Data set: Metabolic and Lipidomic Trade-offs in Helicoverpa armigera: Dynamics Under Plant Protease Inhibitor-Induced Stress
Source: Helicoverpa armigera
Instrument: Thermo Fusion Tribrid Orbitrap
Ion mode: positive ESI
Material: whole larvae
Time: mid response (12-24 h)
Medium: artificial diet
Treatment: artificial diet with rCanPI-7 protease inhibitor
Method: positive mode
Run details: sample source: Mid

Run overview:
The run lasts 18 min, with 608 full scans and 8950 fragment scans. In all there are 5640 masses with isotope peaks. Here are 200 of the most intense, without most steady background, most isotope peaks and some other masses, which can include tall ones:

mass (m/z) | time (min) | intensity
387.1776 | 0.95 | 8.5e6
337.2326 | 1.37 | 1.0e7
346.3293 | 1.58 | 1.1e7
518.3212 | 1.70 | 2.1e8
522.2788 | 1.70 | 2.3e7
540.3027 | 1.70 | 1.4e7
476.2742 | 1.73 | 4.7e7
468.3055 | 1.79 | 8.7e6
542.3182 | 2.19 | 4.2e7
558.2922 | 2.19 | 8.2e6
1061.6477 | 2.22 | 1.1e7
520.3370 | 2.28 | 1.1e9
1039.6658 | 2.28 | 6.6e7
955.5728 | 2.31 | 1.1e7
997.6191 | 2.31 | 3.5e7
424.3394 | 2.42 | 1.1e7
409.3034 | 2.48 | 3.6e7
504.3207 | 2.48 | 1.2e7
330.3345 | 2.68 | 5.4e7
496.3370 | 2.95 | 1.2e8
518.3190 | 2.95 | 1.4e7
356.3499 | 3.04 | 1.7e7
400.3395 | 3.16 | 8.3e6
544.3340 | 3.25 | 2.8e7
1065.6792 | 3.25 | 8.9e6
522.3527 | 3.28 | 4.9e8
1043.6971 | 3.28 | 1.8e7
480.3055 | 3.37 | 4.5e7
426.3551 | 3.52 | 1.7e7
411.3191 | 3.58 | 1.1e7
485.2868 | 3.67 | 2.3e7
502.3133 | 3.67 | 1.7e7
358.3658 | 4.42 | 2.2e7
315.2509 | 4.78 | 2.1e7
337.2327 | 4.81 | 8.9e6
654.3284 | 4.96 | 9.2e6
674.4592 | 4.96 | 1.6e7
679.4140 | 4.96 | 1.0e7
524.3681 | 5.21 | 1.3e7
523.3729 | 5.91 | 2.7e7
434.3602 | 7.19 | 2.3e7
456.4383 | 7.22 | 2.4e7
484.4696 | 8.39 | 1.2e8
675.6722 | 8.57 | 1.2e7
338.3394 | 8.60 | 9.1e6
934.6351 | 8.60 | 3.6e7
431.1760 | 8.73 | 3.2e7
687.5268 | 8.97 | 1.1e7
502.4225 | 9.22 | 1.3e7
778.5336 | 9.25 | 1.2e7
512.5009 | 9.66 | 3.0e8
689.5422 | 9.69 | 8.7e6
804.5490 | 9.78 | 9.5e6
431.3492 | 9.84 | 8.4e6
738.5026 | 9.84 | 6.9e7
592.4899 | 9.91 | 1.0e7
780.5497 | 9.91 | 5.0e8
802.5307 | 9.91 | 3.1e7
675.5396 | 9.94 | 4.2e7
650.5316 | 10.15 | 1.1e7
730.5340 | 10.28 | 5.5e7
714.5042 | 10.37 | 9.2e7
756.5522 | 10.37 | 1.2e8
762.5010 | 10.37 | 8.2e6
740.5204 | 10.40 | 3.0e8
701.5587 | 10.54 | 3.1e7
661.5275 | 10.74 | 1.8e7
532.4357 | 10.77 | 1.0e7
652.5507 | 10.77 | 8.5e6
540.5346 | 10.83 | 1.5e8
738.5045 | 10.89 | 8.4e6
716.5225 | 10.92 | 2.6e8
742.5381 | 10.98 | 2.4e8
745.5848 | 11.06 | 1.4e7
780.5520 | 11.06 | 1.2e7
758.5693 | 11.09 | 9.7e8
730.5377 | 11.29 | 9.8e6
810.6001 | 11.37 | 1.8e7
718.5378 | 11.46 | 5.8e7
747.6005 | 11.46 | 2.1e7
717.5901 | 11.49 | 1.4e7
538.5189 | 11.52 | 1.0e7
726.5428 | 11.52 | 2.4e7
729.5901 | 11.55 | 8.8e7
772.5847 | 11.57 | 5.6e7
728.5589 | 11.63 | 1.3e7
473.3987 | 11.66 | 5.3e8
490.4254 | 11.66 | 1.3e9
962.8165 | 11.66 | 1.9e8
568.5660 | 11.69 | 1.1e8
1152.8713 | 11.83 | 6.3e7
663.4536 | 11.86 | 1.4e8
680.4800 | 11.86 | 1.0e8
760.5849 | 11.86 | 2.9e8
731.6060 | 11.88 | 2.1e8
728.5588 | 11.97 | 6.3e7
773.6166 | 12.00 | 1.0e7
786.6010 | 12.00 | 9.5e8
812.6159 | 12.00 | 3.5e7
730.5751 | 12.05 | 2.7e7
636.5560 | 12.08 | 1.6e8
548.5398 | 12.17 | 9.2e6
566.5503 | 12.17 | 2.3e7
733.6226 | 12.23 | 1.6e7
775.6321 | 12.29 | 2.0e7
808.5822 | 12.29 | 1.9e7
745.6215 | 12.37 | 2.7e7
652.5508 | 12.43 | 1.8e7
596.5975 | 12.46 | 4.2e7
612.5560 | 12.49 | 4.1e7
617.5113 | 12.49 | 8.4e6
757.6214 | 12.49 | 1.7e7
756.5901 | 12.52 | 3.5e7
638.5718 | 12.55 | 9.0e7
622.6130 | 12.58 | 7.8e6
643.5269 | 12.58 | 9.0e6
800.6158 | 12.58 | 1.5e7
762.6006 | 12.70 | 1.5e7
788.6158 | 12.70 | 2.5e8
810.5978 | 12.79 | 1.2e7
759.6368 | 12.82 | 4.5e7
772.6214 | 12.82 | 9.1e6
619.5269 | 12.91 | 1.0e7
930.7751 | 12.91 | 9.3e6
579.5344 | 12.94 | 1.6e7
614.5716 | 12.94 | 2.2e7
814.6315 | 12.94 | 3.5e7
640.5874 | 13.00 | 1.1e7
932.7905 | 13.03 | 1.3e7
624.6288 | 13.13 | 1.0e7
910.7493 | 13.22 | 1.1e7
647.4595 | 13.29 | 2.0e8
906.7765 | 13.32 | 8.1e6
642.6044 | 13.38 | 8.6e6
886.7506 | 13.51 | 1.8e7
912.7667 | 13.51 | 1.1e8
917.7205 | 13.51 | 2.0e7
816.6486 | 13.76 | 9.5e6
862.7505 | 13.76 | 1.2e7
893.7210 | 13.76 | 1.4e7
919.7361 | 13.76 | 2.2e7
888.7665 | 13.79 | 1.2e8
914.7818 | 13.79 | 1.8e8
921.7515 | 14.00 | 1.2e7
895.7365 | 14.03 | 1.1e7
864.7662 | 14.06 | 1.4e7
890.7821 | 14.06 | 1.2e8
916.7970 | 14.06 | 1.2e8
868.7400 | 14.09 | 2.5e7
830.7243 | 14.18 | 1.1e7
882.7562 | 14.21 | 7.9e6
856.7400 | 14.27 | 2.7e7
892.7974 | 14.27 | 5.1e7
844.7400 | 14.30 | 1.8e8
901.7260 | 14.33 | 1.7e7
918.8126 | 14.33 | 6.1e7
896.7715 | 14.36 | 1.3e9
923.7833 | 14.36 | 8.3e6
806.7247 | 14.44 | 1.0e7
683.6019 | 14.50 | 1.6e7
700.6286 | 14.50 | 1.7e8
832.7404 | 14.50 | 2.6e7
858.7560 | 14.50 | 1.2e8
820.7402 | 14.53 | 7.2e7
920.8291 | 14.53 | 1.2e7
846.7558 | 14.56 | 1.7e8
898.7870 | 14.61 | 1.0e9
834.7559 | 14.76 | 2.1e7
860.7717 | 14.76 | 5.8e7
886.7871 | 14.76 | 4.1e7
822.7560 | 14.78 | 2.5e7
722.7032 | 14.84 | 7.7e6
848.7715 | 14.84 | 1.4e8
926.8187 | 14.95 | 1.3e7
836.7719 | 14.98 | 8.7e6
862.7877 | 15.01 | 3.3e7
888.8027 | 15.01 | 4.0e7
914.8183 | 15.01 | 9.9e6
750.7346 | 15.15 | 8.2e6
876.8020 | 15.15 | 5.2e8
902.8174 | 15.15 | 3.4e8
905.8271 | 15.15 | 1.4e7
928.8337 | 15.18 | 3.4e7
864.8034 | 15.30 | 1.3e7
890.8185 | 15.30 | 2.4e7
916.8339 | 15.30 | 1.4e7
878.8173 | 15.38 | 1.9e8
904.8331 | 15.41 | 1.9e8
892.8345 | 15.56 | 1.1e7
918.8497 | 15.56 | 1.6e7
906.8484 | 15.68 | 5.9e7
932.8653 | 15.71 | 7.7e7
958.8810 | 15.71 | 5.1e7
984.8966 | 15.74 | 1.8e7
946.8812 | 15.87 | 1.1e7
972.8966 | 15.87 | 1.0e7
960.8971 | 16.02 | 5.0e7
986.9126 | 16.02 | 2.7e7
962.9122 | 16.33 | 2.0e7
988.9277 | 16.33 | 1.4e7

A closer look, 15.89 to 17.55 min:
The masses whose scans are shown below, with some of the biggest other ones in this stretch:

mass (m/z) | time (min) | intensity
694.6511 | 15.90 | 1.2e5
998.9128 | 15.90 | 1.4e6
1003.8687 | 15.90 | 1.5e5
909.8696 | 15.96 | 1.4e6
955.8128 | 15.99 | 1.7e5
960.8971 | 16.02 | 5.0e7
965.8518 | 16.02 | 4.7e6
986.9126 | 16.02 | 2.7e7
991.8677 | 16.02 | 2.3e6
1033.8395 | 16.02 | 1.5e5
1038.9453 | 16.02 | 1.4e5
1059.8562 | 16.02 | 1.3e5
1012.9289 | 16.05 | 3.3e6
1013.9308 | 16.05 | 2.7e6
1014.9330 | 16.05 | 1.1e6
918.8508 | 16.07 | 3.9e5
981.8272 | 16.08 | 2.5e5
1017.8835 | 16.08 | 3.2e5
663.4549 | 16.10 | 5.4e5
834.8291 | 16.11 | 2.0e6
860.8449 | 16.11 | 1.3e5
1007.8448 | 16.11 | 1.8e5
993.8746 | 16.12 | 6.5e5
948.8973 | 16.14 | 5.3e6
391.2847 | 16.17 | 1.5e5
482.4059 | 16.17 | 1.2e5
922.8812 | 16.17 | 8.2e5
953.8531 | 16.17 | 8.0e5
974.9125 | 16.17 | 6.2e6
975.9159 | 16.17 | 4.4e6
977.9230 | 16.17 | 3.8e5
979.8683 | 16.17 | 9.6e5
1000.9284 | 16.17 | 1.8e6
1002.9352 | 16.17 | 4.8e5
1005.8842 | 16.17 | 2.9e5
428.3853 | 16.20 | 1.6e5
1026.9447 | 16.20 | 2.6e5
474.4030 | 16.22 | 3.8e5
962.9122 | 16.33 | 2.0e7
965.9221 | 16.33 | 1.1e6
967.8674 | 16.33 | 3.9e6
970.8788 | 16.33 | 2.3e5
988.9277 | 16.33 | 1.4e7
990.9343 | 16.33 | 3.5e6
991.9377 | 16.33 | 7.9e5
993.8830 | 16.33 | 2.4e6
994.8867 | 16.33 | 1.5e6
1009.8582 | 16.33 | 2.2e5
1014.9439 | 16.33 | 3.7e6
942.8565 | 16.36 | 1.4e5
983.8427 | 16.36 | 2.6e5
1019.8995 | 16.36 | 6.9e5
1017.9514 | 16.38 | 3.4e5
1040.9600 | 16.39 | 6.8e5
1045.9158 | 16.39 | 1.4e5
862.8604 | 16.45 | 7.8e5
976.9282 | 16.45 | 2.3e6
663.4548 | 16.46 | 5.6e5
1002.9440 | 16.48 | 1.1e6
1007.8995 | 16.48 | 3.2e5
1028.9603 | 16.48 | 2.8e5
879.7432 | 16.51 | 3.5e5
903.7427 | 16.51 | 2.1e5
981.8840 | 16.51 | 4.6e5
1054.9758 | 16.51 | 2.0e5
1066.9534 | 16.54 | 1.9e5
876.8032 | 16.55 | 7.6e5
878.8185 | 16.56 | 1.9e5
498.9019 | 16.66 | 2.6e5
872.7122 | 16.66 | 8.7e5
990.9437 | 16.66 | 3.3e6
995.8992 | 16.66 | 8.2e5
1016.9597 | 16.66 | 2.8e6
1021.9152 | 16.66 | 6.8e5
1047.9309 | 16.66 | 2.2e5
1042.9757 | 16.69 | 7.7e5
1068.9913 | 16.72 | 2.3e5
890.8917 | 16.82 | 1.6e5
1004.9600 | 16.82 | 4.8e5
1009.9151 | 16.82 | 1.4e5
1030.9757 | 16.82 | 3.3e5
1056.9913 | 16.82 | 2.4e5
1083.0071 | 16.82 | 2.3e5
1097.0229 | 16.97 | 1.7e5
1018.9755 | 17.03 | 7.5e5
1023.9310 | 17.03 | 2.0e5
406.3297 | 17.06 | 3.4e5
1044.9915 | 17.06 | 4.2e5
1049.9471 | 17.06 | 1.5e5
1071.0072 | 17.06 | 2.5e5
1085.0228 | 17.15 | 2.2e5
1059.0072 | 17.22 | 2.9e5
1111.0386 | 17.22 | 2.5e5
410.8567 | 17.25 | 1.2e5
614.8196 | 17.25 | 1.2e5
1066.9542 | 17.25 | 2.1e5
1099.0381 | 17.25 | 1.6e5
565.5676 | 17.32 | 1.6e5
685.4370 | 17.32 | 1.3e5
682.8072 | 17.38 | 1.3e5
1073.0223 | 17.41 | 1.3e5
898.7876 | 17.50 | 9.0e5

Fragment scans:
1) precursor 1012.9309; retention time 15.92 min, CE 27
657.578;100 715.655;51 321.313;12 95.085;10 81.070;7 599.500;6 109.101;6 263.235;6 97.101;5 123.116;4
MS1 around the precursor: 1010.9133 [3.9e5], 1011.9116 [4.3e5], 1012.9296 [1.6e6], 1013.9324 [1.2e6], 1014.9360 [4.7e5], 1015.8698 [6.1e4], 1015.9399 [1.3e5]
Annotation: Likely formula C65H118O6 ([M+NH4]+, ion C65H122NO6+).
Peaks: 715.655 C47H87O4+; 657.578 C43H77O4+; 599.500 C39H67O4+; 321.313 C22H41O+; 263.235 C18H31O+; 123.116 C9H15+; 109.101 C8H13+; 97.101 C7H13+; 95.085 C7H11+; 81.070 C6H9+

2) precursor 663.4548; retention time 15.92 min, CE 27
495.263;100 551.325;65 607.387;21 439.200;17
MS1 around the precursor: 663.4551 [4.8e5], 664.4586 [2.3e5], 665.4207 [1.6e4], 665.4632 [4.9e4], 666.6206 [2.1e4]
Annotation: [M+H]+ of C42H63O4P; probably Tris(2,4-di-tert-butylphenyl)phosphate, CC(C)(C)c1ccc(OP(=O)(Oc2ccc(C(C)(C)C)cc2C(C)(C)C)Oc2ccc(C(C)(C)C)cc2C(C)(C)C)c(C(C)(C)C)c1 or a near isomer.
Ranked candidates for C42H63O4P [M+H]+: Tris(2,4-di-tert-butylphenyl)phosphate, CC(C)(C)c1ccc(OP(=O)(Oc2ccc(C(C)(C)C)cc2C(C)(C)C)Oc2ccc(C(C)(C)C)cc2C(C)(C)C)c(C(C)(C)C)c1 0.40; tris(3,5-ditert-butylphenyl) phosphate, CC(C)(C)c1cc(OP(=O)(Oc2cc(C(C)(C)C)cc(C(C)(C)C)c2)Oc2cc(C(C)(C)C)cc(C(C)(C)C)c2)cc(C(C)(C)C)c1 0.04; other 0.56
Peaks: 607.387 C38H56O4P+ (C4H8 lost); 551.325 C34H48O4P+; 495.263 C30H40O4P+; 439.200 C26H32O4P+

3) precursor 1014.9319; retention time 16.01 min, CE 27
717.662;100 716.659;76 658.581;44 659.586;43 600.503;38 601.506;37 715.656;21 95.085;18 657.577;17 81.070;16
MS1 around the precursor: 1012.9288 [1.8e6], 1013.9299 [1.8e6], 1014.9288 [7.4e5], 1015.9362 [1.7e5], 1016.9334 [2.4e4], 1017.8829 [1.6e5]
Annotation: Ion formula C65H124NO6+; adduct and structure open. Class: Glycerolipids. A better scan would help confirm this.
Peaks: 716.659 C46H86NO4+; 715.656 C47H87O4+; 658.581 C42H76NO4+; 657.577 C43H77O4+; 95.085 C7H11+; 81.070 C6H9+

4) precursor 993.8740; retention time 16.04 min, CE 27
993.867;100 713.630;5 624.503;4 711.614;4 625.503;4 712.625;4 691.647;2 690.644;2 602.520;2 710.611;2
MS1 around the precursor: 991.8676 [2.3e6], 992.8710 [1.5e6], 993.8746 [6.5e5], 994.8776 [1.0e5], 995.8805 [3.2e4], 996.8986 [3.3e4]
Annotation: Tentative composition C63H116NaO6+.

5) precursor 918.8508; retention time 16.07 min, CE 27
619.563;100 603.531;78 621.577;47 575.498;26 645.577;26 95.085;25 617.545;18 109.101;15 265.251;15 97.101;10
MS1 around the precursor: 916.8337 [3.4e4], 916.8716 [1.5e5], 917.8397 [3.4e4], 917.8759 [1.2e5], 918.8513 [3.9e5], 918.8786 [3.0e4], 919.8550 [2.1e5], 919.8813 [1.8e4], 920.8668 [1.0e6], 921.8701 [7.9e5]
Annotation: Tentative composition C58H112NO6+.
Peaks: 645.577 C42H77O4+; 621.577 C40H77O4+; 619.563 C40H75O4+; 617.545 C40H73O4+; 603.531 C39H71O4+; 575.498 C37H67O4+; 265.251 C18H33O+; 109.101 C8H13+; 97.101 C7H13+; 95.085 C7H11+

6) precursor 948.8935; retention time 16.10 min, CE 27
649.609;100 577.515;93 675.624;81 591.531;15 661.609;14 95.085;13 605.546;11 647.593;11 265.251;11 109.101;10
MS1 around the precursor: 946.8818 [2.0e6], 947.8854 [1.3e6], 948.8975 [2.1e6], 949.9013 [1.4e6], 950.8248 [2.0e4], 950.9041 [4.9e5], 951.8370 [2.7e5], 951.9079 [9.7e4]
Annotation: Tentative composition C60H118NO6+.
Peaks: 675.624 C44H83O4+; 661.609 C43H81O4+; 649.609 C42H81O4+; 647.593 C42H79O4+; 605.546 C39H73O4+; 591.531 C38H71O4+; 577.515 C37H69O4+; 265.251 C18H33O+; 109.101 C8H13+; 95.085 C7H11+

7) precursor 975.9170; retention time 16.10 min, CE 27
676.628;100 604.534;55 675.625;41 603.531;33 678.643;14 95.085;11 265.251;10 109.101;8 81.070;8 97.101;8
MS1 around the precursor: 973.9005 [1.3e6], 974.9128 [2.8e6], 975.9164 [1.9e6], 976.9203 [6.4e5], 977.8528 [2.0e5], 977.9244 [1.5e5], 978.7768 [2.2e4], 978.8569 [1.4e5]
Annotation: Ion formula C62H120NO6+; adduct and structure open. Class: Glycerolipids. The selected precursor is its M+1 isotope peak.

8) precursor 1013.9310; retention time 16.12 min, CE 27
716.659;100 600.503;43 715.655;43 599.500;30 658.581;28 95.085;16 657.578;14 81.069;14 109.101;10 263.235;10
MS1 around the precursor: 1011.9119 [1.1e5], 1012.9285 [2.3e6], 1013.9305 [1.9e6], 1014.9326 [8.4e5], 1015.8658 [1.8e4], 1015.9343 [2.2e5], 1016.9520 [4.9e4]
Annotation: Ion formula C65H122NO6+; adduct and structure open. Class: Glycerolipids. The selected precursor is its M+1 isotope peak.

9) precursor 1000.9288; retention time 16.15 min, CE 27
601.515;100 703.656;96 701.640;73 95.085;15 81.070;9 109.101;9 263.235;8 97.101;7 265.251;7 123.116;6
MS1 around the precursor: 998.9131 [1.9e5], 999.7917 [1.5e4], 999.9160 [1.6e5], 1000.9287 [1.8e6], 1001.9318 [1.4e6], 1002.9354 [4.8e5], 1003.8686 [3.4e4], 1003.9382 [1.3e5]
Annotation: Tentative composition C64H122NO6+.
Peaks: 703.656 C46H87O4+; 701.640 C46H85O4+; 601.515 C39H69O4+; 265.251 C18H33O+; 263.235 C18H31O+; 123.116 C9H15+; 109.101 C8H13+; 97.101 C7H13+; 95.085 C7H11+; 81.070 C6H9+

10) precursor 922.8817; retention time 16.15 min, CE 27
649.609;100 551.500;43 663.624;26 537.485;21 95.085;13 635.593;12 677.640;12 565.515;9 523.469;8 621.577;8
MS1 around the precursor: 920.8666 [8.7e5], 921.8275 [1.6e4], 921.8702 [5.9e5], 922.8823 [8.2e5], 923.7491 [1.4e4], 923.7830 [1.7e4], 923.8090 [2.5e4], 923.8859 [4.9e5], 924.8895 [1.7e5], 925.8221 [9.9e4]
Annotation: Likely formula C58H112O6 ([M+NH4]+, ion C58H116NO6+).
Peaks: 677.640 C44H85O4+; 663.624 C43H83O4+; 649.609 C42H81O4+; 635.593 C41H79O4+; 621.577 C40H77O4+; 565.515 C36H69O4+; 551.500 C35H67O4+; 537.485 C34H65O4+; 523.469 C33H63O4+; 95.085 C7H11+

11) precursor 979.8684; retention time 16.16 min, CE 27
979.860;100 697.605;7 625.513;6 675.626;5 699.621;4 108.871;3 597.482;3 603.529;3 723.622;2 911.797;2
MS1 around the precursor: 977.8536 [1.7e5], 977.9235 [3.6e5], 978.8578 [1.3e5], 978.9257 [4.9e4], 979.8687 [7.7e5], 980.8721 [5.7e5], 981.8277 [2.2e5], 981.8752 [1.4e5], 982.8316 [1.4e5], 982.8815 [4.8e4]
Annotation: Likely formula C62H116O6 ([M+Na]+, ion C62H116NaO6+). Class: Glycerolipids.
Peaks: 979.860 precursor; 911.797 C57H108NaO6+ (C5H8 lost); 723.622 C46H84NaO4+; 625.513 C39H70NaO4+; 597.482 C37H66NaO4+

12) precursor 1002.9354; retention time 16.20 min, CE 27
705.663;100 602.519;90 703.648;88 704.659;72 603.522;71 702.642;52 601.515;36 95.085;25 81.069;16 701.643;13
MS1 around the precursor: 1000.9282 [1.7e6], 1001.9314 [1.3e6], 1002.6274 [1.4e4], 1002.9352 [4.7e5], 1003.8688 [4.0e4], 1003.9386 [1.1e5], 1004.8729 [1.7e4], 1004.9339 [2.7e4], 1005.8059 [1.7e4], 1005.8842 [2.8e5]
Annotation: Ion formula C64H124NO6+; adduct and structure open. Class: Glycerolipids. A better scan would help confirm this.
Peaks: 704.659 C45H86NO4+; 703.648 C46H87O4+; 702.642 C45H84NO4+; 701.643 C46H85O4+; 95.085 C7H11+; 81.069 C6H9+

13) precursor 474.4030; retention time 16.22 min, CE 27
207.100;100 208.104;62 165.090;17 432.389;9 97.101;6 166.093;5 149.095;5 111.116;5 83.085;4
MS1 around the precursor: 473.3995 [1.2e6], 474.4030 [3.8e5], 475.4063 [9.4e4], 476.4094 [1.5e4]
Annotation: Tentatively alpha-TOCHOPHERYL ACETATE, CC(=O)Oc1c(C)c(C)c2c(c1C)CCC(C)(CCCC(C)CCCC(C)CCCC(C)C)O2 or a related isomer (C31H52O3, [M+H]+). Class: Prenol lipids. The selected precursor is its M+1 isotope peak.

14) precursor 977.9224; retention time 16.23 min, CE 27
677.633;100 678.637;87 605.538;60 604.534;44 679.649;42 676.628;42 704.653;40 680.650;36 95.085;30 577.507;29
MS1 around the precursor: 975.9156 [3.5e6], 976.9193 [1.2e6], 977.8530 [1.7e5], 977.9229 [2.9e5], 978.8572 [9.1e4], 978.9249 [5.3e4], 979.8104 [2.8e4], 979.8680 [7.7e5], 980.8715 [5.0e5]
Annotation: Ion formula C61H121N2O6+; adduct and structure open. This ion alone may not settle the call.
Peaks: 704.653 C45H86NO4+; 680.650 C43H86NO4+; 679.649 C44H87O4+; 678.637 C43H84NO4+; 677.633 C44H85O4+; 676.628 C43H82NO4+; 605.538 C34H73N2O6+; 577.507 C32H69N2O6+; 95.085 C7H11+

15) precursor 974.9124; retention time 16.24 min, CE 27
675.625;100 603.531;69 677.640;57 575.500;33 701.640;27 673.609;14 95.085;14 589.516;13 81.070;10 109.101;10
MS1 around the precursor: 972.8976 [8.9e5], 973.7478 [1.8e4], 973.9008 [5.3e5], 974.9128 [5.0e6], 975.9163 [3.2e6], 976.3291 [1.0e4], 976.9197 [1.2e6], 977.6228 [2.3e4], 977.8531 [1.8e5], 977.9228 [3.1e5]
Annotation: Elutes with scan 11, and together they fit one molecule, C62H116O6, as [M+Na]+ there and [M+NH4]+ here. That would make the ion C62H120NO6+.
Peaks: 701.640 C46H85O4+; 677.640 C44H85O4+; 675.625 C44H83O4+; 673.609 C44H81O4+; 603.531 C39H71O4+; 589.516 C38H69O4+; 575.500 C37H67O4+; 109.101 C8H13+; 95.085 C7H11+; 81.070 C6H9+

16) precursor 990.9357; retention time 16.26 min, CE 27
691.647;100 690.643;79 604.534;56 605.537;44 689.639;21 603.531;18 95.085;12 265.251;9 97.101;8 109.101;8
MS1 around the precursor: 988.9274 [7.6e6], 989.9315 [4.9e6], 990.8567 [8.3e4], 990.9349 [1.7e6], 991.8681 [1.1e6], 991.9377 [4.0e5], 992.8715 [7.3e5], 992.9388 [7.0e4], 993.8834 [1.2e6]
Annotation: Tentative composition C63H122NO6+. Class: Glycerolipids. The selected precursor is its M+2 isotope peak.

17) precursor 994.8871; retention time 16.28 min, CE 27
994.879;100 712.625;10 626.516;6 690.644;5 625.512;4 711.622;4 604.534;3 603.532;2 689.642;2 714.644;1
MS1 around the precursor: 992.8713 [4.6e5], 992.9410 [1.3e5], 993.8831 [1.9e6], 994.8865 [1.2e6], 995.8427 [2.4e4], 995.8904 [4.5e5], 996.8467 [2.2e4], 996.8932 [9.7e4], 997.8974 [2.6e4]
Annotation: Tentative composition C63H118NaO6+.

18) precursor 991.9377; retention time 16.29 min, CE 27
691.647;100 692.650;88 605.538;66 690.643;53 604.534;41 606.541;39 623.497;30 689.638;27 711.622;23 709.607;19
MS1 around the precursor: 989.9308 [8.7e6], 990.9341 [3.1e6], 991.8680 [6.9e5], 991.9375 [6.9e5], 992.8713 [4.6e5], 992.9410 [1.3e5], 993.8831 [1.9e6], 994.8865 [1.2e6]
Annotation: Ion formula C62H123N2O6+; adduct and structure open. This ion alone may not settle the call.
Peaks: 711.622 C42H83N2O6+; 709.607 C42H81N2O6+; 692.650 C44H86NO4+; 690.643 C44H84NO4+; 606.541 C38H72NO4+; 605.538 C34H73N2O6+

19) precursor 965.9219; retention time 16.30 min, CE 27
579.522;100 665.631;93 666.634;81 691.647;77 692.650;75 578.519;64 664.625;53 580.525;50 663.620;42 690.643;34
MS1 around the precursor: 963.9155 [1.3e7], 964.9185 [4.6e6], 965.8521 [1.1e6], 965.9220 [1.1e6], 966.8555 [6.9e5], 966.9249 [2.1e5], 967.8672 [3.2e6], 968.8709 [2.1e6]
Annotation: Ion formula C60H121N2O6+; adduct and structure open. This ion alone may not settle the call.
Peaks: 692.650 C44H86NO4+; 666.634 C42H84NO4+; 664.625 C42H82NO4+; 663.620 C43H83O4+

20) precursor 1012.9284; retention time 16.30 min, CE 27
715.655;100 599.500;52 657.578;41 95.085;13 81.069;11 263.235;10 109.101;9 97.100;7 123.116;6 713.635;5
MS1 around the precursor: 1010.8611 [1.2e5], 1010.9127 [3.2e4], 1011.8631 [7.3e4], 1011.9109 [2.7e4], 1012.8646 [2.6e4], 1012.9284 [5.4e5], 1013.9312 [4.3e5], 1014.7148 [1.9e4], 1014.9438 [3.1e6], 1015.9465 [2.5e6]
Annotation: Likely formula C65H118O6 ([M+NH4]+, ion C65H122NO6+). Class: Glycerolipids.
Peaks: 715.655 C47H87O4+; 713.635 C47H85O4+; 657.578 C43H77O4+; 599.500 C39H67O4+; 263.235 C18H31O+; 123.116 C9H15+; 109.101 C8H13+; 97.100 C7H13+; 95.085 C7H11+; 81.069 C6H9+

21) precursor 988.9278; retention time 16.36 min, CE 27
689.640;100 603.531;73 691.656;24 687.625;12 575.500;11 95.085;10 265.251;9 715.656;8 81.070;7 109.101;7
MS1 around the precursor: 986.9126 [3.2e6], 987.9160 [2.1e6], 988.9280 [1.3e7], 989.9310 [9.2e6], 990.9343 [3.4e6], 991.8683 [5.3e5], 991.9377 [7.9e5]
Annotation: Tentative composition C63H122NO6+.
Peaks: 715.656 C47H87O4+; 691.656 C45H87O4+; 689.640 C45H85O4+; 687.625 C45H83O4+; 603.531 C39H71O4+; 575.500 C37H67O4+; 265.251 C18H33O+; 109.101 C8H13+; 95.085 C7H11+; 81.070 C6H9+

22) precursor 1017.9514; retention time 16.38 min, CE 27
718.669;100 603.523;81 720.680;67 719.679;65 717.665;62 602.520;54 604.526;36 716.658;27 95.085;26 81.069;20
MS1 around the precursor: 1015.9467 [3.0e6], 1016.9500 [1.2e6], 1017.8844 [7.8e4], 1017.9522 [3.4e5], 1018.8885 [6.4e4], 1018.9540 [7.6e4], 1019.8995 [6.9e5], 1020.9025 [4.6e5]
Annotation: Ion formula C65H126NO6+; adduct and structure open. The selected precursor is its M+1 isotope peak.

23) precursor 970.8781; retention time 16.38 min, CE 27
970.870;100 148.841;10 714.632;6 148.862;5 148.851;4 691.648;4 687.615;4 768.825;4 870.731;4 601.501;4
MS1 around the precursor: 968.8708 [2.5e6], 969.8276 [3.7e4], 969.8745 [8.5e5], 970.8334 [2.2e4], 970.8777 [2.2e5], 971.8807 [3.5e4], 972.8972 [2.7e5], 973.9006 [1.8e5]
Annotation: Ion formula C60H117NNaO6+; adduct and structure open. This ion alone may not settle the call.

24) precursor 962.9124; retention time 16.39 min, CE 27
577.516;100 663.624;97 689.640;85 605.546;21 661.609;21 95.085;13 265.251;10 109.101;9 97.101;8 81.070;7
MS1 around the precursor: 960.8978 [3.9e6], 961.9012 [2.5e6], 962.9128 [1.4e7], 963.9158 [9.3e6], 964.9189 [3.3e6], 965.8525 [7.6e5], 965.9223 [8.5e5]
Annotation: Tentative composition C61H120NO6+.
Peaks: 689.640 C45H85O4+; 663.624 C43H83O4+; 661.609 C43H81O4+; 605.546 C39H73O4+; 577.516 C37H69O4+; 265.251 C18H33O+; 109.101 C8H13+; 97.101 C7H13+; 95.085 C7H11+; 81.070 C6H9+

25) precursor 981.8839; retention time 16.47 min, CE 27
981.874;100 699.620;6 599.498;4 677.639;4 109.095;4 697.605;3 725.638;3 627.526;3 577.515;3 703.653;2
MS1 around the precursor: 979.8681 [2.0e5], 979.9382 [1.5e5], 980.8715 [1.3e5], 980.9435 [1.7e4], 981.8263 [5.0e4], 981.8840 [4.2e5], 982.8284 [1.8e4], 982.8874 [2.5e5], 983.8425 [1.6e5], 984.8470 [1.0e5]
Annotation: Tentative composition C62H118NaO6+.
Peaks: 981.874 precursor; 725.638 C46H86NaO4+; 697.605 C44H82NaO4+; 627.526 C39H72NaO4+; 599.498 C37H68NaO4+

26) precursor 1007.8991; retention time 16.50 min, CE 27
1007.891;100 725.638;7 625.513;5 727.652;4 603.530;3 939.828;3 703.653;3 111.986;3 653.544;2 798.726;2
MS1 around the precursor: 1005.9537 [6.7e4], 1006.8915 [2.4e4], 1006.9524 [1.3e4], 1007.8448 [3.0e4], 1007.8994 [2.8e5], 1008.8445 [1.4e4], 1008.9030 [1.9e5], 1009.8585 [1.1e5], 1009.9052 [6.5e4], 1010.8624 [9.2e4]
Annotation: Tentative composition C64H120NaO6+.
Peaks: 1007.891 precursor; 939.828 C59H112NaO6+ (C5H8 lost); 653.544 C41H74NaO4+; 625.513 C39H70NaO4+

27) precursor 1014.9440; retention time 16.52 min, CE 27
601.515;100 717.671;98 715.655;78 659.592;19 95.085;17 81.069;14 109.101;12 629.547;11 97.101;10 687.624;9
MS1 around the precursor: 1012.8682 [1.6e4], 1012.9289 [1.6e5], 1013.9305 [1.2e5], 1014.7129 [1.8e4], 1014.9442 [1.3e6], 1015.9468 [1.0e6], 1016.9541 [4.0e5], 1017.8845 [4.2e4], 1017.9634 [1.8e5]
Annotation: Likely formula C65H120O6 ([M+NH4]+, ion C65H124NO6+). Class: Glycerolipids.
Peaks: 717.671 C47H89O4+; 715.655 C47H87O4+; 687.624 C45H83O4+; 659.592 C43H79O4+; 629.547 C41H73O4+; 601.515 C39H69O4+; 109.101 C8H13+; 97.101 C7H13+; 95.085 C7H11+; 81.069 C6H9+

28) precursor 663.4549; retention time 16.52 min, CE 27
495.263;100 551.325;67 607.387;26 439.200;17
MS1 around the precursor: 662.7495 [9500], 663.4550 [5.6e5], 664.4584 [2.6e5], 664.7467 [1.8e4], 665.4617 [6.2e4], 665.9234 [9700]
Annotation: [M+H]+ of C42H63O4P; probably Tris(2,4-di-tert-butylphenyl)phosphate, CC(C)(C)c1ccc(OP(=O)(Oc2ccc(C(C)(C)C)cc2C(C)(C)C)Oc2ccc(C(C)(C)C)cc2C(C)(C)C)c(C(C)(C)C)c1 or a near isomer. Class: Organic phosphoric acids and derivatives.
Ranked candidates for C42H63O4P [M+H]+: Tris(2,4-di-tert-butylphenyl)phosphate, CC(C)(C)c1ccc(OP(=O)(Oc2ccc(C(C)(C)C)cc2C(C)(C)C)Oc2ccc(C(C)(C)C)cc2C(C)(C)C)c(C(C)(C)C)c1 0.40; tris(3,5-ditert-butylphenyl) phosphate, CC(C)(C)c1cc(OP(=O)(Oc2cc(C(C)(C)C)cc(C(C)(C)C)c2)Oc2cc(C(C)(C)C)cc(C(C)(C)C)c2)cc(C(C)(C)C)c1 0.04; other 0.56
Peaks: 607.387 C38H56O4P+ (C4H8 lost); 551.325 C34H48O4P+; 495.263 C30H40O4P+; 439.200 C26H32O4P+

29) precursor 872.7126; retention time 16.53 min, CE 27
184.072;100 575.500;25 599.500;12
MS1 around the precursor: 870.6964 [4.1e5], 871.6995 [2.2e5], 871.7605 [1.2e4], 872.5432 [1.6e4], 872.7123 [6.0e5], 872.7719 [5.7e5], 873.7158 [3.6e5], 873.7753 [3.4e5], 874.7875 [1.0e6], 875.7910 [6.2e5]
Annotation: Likely formula C50H98NO8P ([M+H]+, ion C50H99NO8P+).
Peaks: 575.500 C37H67O4+; 184.072 C5H15NO4P+

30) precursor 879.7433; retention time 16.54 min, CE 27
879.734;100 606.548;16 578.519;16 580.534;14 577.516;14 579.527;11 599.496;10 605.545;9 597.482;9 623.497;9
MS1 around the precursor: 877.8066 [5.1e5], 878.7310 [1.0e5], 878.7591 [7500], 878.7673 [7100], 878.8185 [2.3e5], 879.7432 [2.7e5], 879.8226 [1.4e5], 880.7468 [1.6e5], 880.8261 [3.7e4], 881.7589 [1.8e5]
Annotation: Tentative composition C57H99O6+. This ion alone may not settle the call.
Peaks: 879.734 precursor; 623.497 C41H67O4+; 605.545 C39H73O4+; 599.496 C39H67O4+; 597.482 C39H65O4+; 579.527 C37H71O4+; 577.516 C37H69O4+

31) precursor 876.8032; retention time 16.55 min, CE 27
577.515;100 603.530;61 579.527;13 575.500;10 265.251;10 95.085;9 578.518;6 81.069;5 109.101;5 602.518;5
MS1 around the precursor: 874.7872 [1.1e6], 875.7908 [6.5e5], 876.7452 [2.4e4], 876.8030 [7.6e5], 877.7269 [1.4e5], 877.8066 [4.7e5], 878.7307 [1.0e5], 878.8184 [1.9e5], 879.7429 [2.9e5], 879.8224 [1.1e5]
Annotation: Likely formula C55H102O6 ([M+NH4]+, ion C55H106NO6+).
Peaks: 603.530 C39H71O4+; 579.527 C37H71O4+; 577.515 C37H69O4+; 575.500 C37H67O4+; 265.251 C18H33O+; 109.101 C8H13+; 95.085 C7H11+; 81.069 C6H9+

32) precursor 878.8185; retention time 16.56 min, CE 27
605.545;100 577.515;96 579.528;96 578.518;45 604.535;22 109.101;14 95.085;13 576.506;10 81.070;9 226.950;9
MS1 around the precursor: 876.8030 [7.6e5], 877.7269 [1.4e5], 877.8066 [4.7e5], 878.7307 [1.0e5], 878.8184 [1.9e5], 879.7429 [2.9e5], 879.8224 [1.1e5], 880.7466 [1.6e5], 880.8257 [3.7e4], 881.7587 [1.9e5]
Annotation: Ion formula C55H108NO6+; adduct and structure open. Class: Glycerolipids. A better scan would help confirm this.
Peaks: 605.545 C39H73O4+; 579.528 C37H71O4+; 577.515 C37H69O4+; 109.101 C8H13+; 95.085 C7H11+; 81.070 C6H9+

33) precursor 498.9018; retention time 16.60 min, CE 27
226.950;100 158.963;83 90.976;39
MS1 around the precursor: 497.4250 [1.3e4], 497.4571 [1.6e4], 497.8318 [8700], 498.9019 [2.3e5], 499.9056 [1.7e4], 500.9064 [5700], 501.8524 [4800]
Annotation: Reads as salt cluster ion.

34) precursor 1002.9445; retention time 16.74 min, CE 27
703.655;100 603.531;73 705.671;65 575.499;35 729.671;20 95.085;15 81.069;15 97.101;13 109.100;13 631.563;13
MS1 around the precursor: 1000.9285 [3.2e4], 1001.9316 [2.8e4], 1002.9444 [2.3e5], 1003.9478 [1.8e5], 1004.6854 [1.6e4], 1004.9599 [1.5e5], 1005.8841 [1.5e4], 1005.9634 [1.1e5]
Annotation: Likely formula C64H120O6 ([M+NH4]+, ion C64H124NO6+). Class: Glycerolipids.
Peaks: 729.671 C48H89O4+; 705.671 C46H89O4+; 703.655 C46H87O4+; 631.563 C41H75O4+; 603.531 C39H71O4+; 575.499 C37H67O4+; 109.100 C8H13+; 97.101 C7H13+; 95.085 C7H11+; 81.069 C6H9+

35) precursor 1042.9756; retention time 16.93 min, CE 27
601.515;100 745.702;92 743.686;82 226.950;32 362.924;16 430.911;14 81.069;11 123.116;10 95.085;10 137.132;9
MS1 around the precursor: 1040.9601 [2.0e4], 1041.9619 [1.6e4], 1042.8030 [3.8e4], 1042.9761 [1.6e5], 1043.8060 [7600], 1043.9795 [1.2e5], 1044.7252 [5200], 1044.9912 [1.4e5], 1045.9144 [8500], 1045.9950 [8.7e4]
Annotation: Likely formula C67H124O6 ([M+NH4]+, ion C67H128NO6+).
Peaks: 745.702 C49H93O4+; 743.686 C49H91O4+; 601.515 C39H69O4+; 137.132 C10H17+; 123.116 C9H15+; 95.085 C7H11+; 81.069 C6H9+

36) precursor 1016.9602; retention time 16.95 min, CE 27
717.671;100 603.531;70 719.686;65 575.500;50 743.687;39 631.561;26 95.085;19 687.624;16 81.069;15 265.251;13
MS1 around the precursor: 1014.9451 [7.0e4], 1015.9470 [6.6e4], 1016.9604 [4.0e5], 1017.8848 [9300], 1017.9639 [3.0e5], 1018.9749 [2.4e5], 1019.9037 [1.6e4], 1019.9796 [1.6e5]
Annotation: Tentative composition C65H126NO6+.
Peaks: 743.687 C49H91O4+; 719.686 C47H91O4+; 717.671 C47H89O4+; 687.624 C45H83O4+; 631.561 C41H75O4+; 603.531 C39H71O4+; 575.500 C37H67O4+; 265.251 C18H33O+; 95.085 C7H11+; 81.069 C6H9+

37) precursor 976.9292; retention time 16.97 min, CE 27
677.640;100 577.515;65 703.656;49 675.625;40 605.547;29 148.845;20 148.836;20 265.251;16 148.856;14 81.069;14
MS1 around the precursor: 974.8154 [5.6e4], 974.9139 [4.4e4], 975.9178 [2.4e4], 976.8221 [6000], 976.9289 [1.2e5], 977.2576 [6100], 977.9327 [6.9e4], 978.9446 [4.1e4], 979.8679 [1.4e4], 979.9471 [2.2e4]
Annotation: Likely formula C62H118O6 ([M+NH4]+, ion C62H122NO6+).
Peaks: 703.656 C46H87O4+; 677.640 C44H85O4+; 675.625 C44H83O4+; 605.547 C39H73O4+; 577.515 C37H69O4+; 265.251 C18H33O+; 81.069 C6H9+

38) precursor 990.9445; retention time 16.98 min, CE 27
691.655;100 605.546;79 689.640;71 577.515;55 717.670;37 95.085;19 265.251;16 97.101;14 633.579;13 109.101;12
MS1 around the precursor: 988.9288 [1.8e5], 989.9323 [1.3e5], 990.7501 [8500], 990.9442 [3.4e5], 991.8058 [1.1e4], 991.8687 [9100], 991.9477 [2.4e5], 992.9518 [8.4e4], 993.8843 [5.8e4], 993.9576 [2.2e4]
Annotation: Tentative composition C63H124NO6+.
Peaks: 717.670 C47H89O4+; 691.655 C45H87O4+; 689.640 C45H85O4+; 633.579 C41H77O4+; 605.546 C39H73O4+; 577.515 C37H69O4+; 265.251 C18H33O+; 109.101 C8H13+; 97.101 C7H13+; 95.085 C7H11+

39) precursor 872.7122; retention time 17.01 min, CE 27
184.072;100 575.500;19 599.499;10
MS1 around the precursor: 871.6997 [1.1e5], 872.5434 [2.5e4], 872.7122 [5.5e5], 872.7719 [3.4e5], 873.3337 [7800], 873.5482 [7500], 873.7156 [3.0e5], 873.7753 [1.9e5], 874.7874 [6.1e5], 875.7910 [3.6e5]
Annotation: Likely formula C50H98NO8P ([M+H]+, ion C50H99NO8P+). Class: Glycerophospholipids.
Peaks: 575.500 C37H67O4+; 184.072 C5H15NO4P+

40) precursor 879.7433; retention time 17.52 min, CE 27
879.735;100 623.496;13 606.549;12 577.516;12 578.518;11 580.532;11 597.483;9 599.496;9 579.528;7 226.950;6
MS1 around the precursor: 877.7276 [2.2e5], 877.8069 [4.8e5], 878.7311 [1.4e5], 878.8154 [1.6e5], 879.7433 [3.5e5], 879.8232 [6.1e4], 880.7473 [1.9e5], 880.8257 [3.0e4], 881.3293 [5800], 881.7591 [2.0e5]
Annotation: Likely formula C55H100O6 ([M+Na]+, ion C55H100NaO6+). A better scan would help confirm this.
Peaks: 879.735 precursor; 623.496 C39H68NaO4+

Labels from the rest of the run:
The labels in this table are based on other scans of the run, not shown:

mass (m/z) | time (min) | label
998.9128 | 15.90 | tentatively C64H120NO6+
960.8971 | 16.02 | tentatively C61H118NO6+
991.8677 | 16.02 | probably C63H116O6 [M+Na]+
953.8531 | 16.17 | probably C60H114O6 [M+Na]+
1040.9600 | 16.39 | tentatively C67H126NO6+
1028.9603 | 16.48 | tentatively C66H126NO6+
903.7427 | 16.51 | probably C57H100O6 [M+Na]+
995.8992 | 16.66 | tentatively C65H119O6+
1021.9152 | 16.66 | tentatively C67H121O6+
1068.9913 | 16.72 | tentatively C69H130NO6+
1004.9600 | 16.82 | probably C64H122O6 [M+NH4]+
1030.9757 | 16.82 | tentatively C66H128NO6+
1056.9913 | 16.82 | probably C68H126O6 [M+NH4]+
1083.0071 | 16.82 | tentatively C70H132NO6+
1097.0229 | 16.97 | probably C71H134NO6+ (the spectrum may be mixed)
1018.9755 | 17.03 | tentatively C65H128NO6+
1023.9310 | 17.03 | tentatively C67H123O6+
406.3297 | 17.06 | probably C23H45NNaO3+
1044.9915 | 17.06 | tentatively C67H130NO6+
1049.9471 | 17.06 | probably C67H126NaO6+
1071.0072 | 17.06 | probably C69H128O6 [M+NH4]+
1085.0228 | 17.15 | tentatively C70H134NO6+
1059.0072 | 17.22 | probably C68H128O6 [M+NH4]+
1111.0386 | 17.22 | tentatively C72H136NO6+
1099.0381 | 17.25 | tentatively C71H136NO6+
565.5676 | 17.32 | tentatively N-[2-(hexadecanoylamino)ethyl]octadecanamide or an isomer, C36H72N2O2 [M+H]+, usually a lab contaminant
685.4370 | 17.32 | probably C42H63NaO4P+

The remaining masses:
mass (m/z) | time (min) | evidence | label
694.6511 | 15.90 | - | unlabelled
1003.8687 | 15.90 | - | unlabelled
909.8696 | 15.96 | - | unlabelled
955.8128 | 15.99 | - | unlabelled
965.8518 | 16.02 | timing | probably [M+Na]+ of the molecule that gives 960.8971 (tentatively C61H114O6)
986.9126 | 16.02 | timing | probably [M+NH4]+ of the molecule that gives 991.8677 (C63H116O6)
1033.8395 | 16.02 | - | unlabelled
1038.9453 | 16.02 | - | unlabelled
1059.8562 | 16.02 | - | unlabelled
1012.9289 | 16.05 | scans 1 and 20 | probably C65H118O6 [M+NH4]+
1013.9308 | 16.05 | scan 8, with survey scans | probably an isotope peak of 1012.9289
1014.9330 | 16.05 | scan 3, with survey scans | probably an isotope peak of 1012.9289, and not the ion that its scan alone suggests
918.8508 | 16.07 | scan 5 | tentatively C58H112NO6+
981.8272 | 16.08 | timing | probably [M+K]+ of the molecule that gives 960.8971 (tentatively C61H114O6)
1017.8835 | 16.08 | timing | probably [M+Na]+ of the molecule that gives 1012.9289 (C65H118O6)
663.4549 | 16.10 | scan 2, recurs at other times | likely Tris(2,4-di-tert-butylphenyl)phosphate or an isomer, C42H63O4P [M+H]+, usually a lab contaminant (perhaps background, or a peak's tail)
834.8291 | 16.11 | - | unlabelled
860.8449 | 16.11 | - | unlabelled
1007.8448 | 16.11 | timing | probably [M+K]+ of the molecule that gives 991.8677 (C63H116O6)
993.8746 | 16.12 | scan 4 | perhaps an isotope peak of C63H116NaO6+
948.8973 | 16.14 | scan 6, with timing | probably [M+NH4]+ of the molecule that gives 953.8531 (C60H114O6)
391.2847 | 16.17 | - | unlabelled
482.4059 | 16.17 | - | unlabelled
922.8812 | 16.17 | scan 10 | probably C58H112O6 [M+NH4]+
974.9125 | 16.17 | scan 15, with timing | probably [M+NH4]+ of the molecule that gives 979.8683 (C62H116O6)
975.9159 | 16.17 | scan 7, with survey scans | probably an isotope peak of 974.9125
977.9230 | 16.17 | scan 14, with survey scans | probably an isotope peak of 974.9125, and not the ion that its scan alone suggests
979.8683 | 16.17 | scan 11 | probably C62H116O6 [M+Na]+
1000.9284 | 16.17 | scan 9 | tentatively C64H122NO6+
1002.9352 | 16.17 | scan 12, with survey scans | probably an isotope peak of 1000.9284, and not the ion that its scan alone suggests
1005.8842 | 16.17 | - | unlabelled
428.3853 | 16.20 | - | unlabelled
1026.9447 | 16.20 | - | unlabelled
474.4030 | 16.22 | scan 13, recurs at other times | perhaps an isotope peak of C31H53O3+ (perhaps background, or a peak's tail)
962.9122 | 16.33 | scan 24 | tentatively C61H120NO6+, which with 967.8674 and 983.8427 fits [M+NH4]+ of C61H116O6
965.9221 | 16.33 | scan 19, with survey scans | probably an isotope peak of 962.9122, and not the ion that its scan alone suggests
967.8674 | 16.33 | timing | probably [M+Na]+ of the molecule that gives 962.9122 (tentatively C61H116O6)
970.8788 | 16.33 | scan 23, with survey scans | probably an isotope peak of 967.8674, and not the ion that its scan alone suggests
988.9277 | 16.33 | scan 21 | tentatively C63H122NO6+, which with 993.8830 and 1009.8582 fits [M+NH4]+ of C63H118O6
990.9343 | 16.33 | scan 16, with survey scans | probably an isotope peak of 988.9277
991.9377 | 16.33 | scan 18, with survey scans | probably an isotope peak of 988.9277, and not the ion that its scan alone suggests
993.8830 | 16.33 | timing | probably [M+Na]+ of the molecule that gives 988.9277 (tentatively C63H118O6)
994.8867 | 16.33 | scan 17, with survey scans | probably an isotope peak of 993.8830
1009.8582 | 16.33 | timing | probably [M+K]+ of the molecule that gives 988.9277 (tentatively C63H118O6)
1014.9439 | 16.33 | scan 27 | probably C65H120O6 [M+NH4]+
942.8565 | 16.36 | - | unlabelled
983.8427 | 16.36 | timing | probably [M+K]+ of the molecule that gives 962.9122 (tentatively C61H116O6)
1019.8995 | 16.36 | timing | probably [M+Na]+ of the molecule that gives 1014.9439 (C65H120O6)
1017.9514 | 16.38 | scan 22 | perhaps an isotope peak of C65H126NO6+
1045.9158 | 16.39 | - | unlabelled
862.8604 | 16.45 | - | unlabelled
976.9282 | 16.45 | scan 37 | probably C62H118O6 [M+NH4]+
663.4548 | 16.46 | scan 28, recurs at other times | likely Tris(2,4-di-tert-butylphenyl)phosphate or an isomer, C42H63O4P [M+H]+, usually a lab contaminant (perhaps background, or a peak's tail)
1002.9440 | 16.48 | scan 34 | probably C64H120O6 [M+NH4]+
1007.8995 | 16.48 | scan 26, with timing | probably [M+Na]+ of the molecule that gives 1002.9440 (C64H120O6)
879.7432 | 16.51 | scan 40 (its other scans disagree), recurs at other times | probably C55H100O6 [M+Na]+ (perhaps background, or a peak's tail)
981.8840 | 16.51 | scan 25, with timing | probably [M+Na]+ of the molecule that gives 976.9282 (C62H118O6)
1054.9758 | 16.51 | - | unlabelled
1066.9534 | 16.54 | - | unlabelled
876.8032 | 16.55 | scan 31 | probably C55H102O6 [M+NH4]+
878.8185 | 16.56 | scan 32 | probably C55H108NO6+
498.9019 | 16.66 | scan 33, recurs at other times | probably a salt cluster ion (perhaps background, or a peak's tail)
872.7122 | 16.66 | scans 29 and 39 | probably C50H98NO8P [M+H]+
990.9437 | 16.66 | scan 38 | tentatively C63H124NO6+
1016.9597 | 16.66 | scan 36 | tentatively C65H126NO6+
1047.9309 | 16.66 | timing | probably [M+Na]+ of the molecule that gives 1042.9757 (C67H124O6)
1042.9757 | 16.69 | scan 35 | probably C67H124O6 [M+NH4]+
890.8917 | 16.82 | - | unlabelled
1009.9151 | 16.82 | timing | probably [M+Na]+ of the molecule that gives 1004.9600 (C64H122O6)
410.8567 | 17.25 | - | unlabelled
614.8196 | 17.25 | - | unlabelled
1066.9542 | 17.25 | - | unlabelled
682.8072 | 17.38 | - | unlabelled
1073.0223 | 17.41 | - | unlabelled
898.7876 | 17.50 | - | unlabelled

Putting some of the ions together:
- At 16.02 min, 3 masses probably come from one molecule, C63H116O6: 991.8677 [M+Na]+, 986.9126 [M+NH4]+ and 1007.8448 [M+K]+.
- At 16.02 min, 3 masses probably come from one molecule, C61H114O6: 960.8971 [M+NH4]+, 965.8518 [M+Na]+ and 981.8272 [M+K]+.
- At 16.05 min, 2 masses probably come from one molecule, C65H118O6: 1012.9289 [M+NH4]+ and 1017.8835 [M+Na]+.
- At 16.17 min, 2 masses probably come from one molecule, C62H116O6: 979.8683 [M+Na]+ and 974.9125 [M+NH4]+.
- At 16.17 min, 2 masses probably come from one molecule, C60H114O6: 953.8531 [M+Na]+ and 948.8973 [M+NH4]+.
- At 16.33 min, 2 masses probably come from one molecule, C65H120O6: 1014.9439 [M+NH4]+ and 1019.8995 [M+Na]+.
- At 16.33 min, 3 masses probably come from one molecule, C61H116O6: 962.9122 [M+NH4]+, 967.8674 [M+Na]+ and 983.8427 [M+K]+.
- At 16.33 min, 3 masses probably come from one molecule, C63H118O6: 988.9277 [M+NH4]+, 993.8830 [M+Na]+ and 1009.8582 [M+K]+.
- At 16.45 min, 2 masses probably come from one molecule, C62H118O6: 976.9282 [M+NH4]+ and 981.8840 [M+Na]+.
- At 16.48 min, 2 masses probably come from one molecule, C64H120O6: 1002.9440 [M+NH4]+ and 1007.8995 [M+Na]+.
- At 16.69 min, 2 masses probably come from one molecule, C67H124O6: 1042.9757 [M+NH4]+ and 1047.9309 [M+Na]+.
- At 16.82 min, 2 masses probably come from one molecule, C64H122O6: 1004.9600 [M+NH4]+ and 1009.9151 [M+Na]+.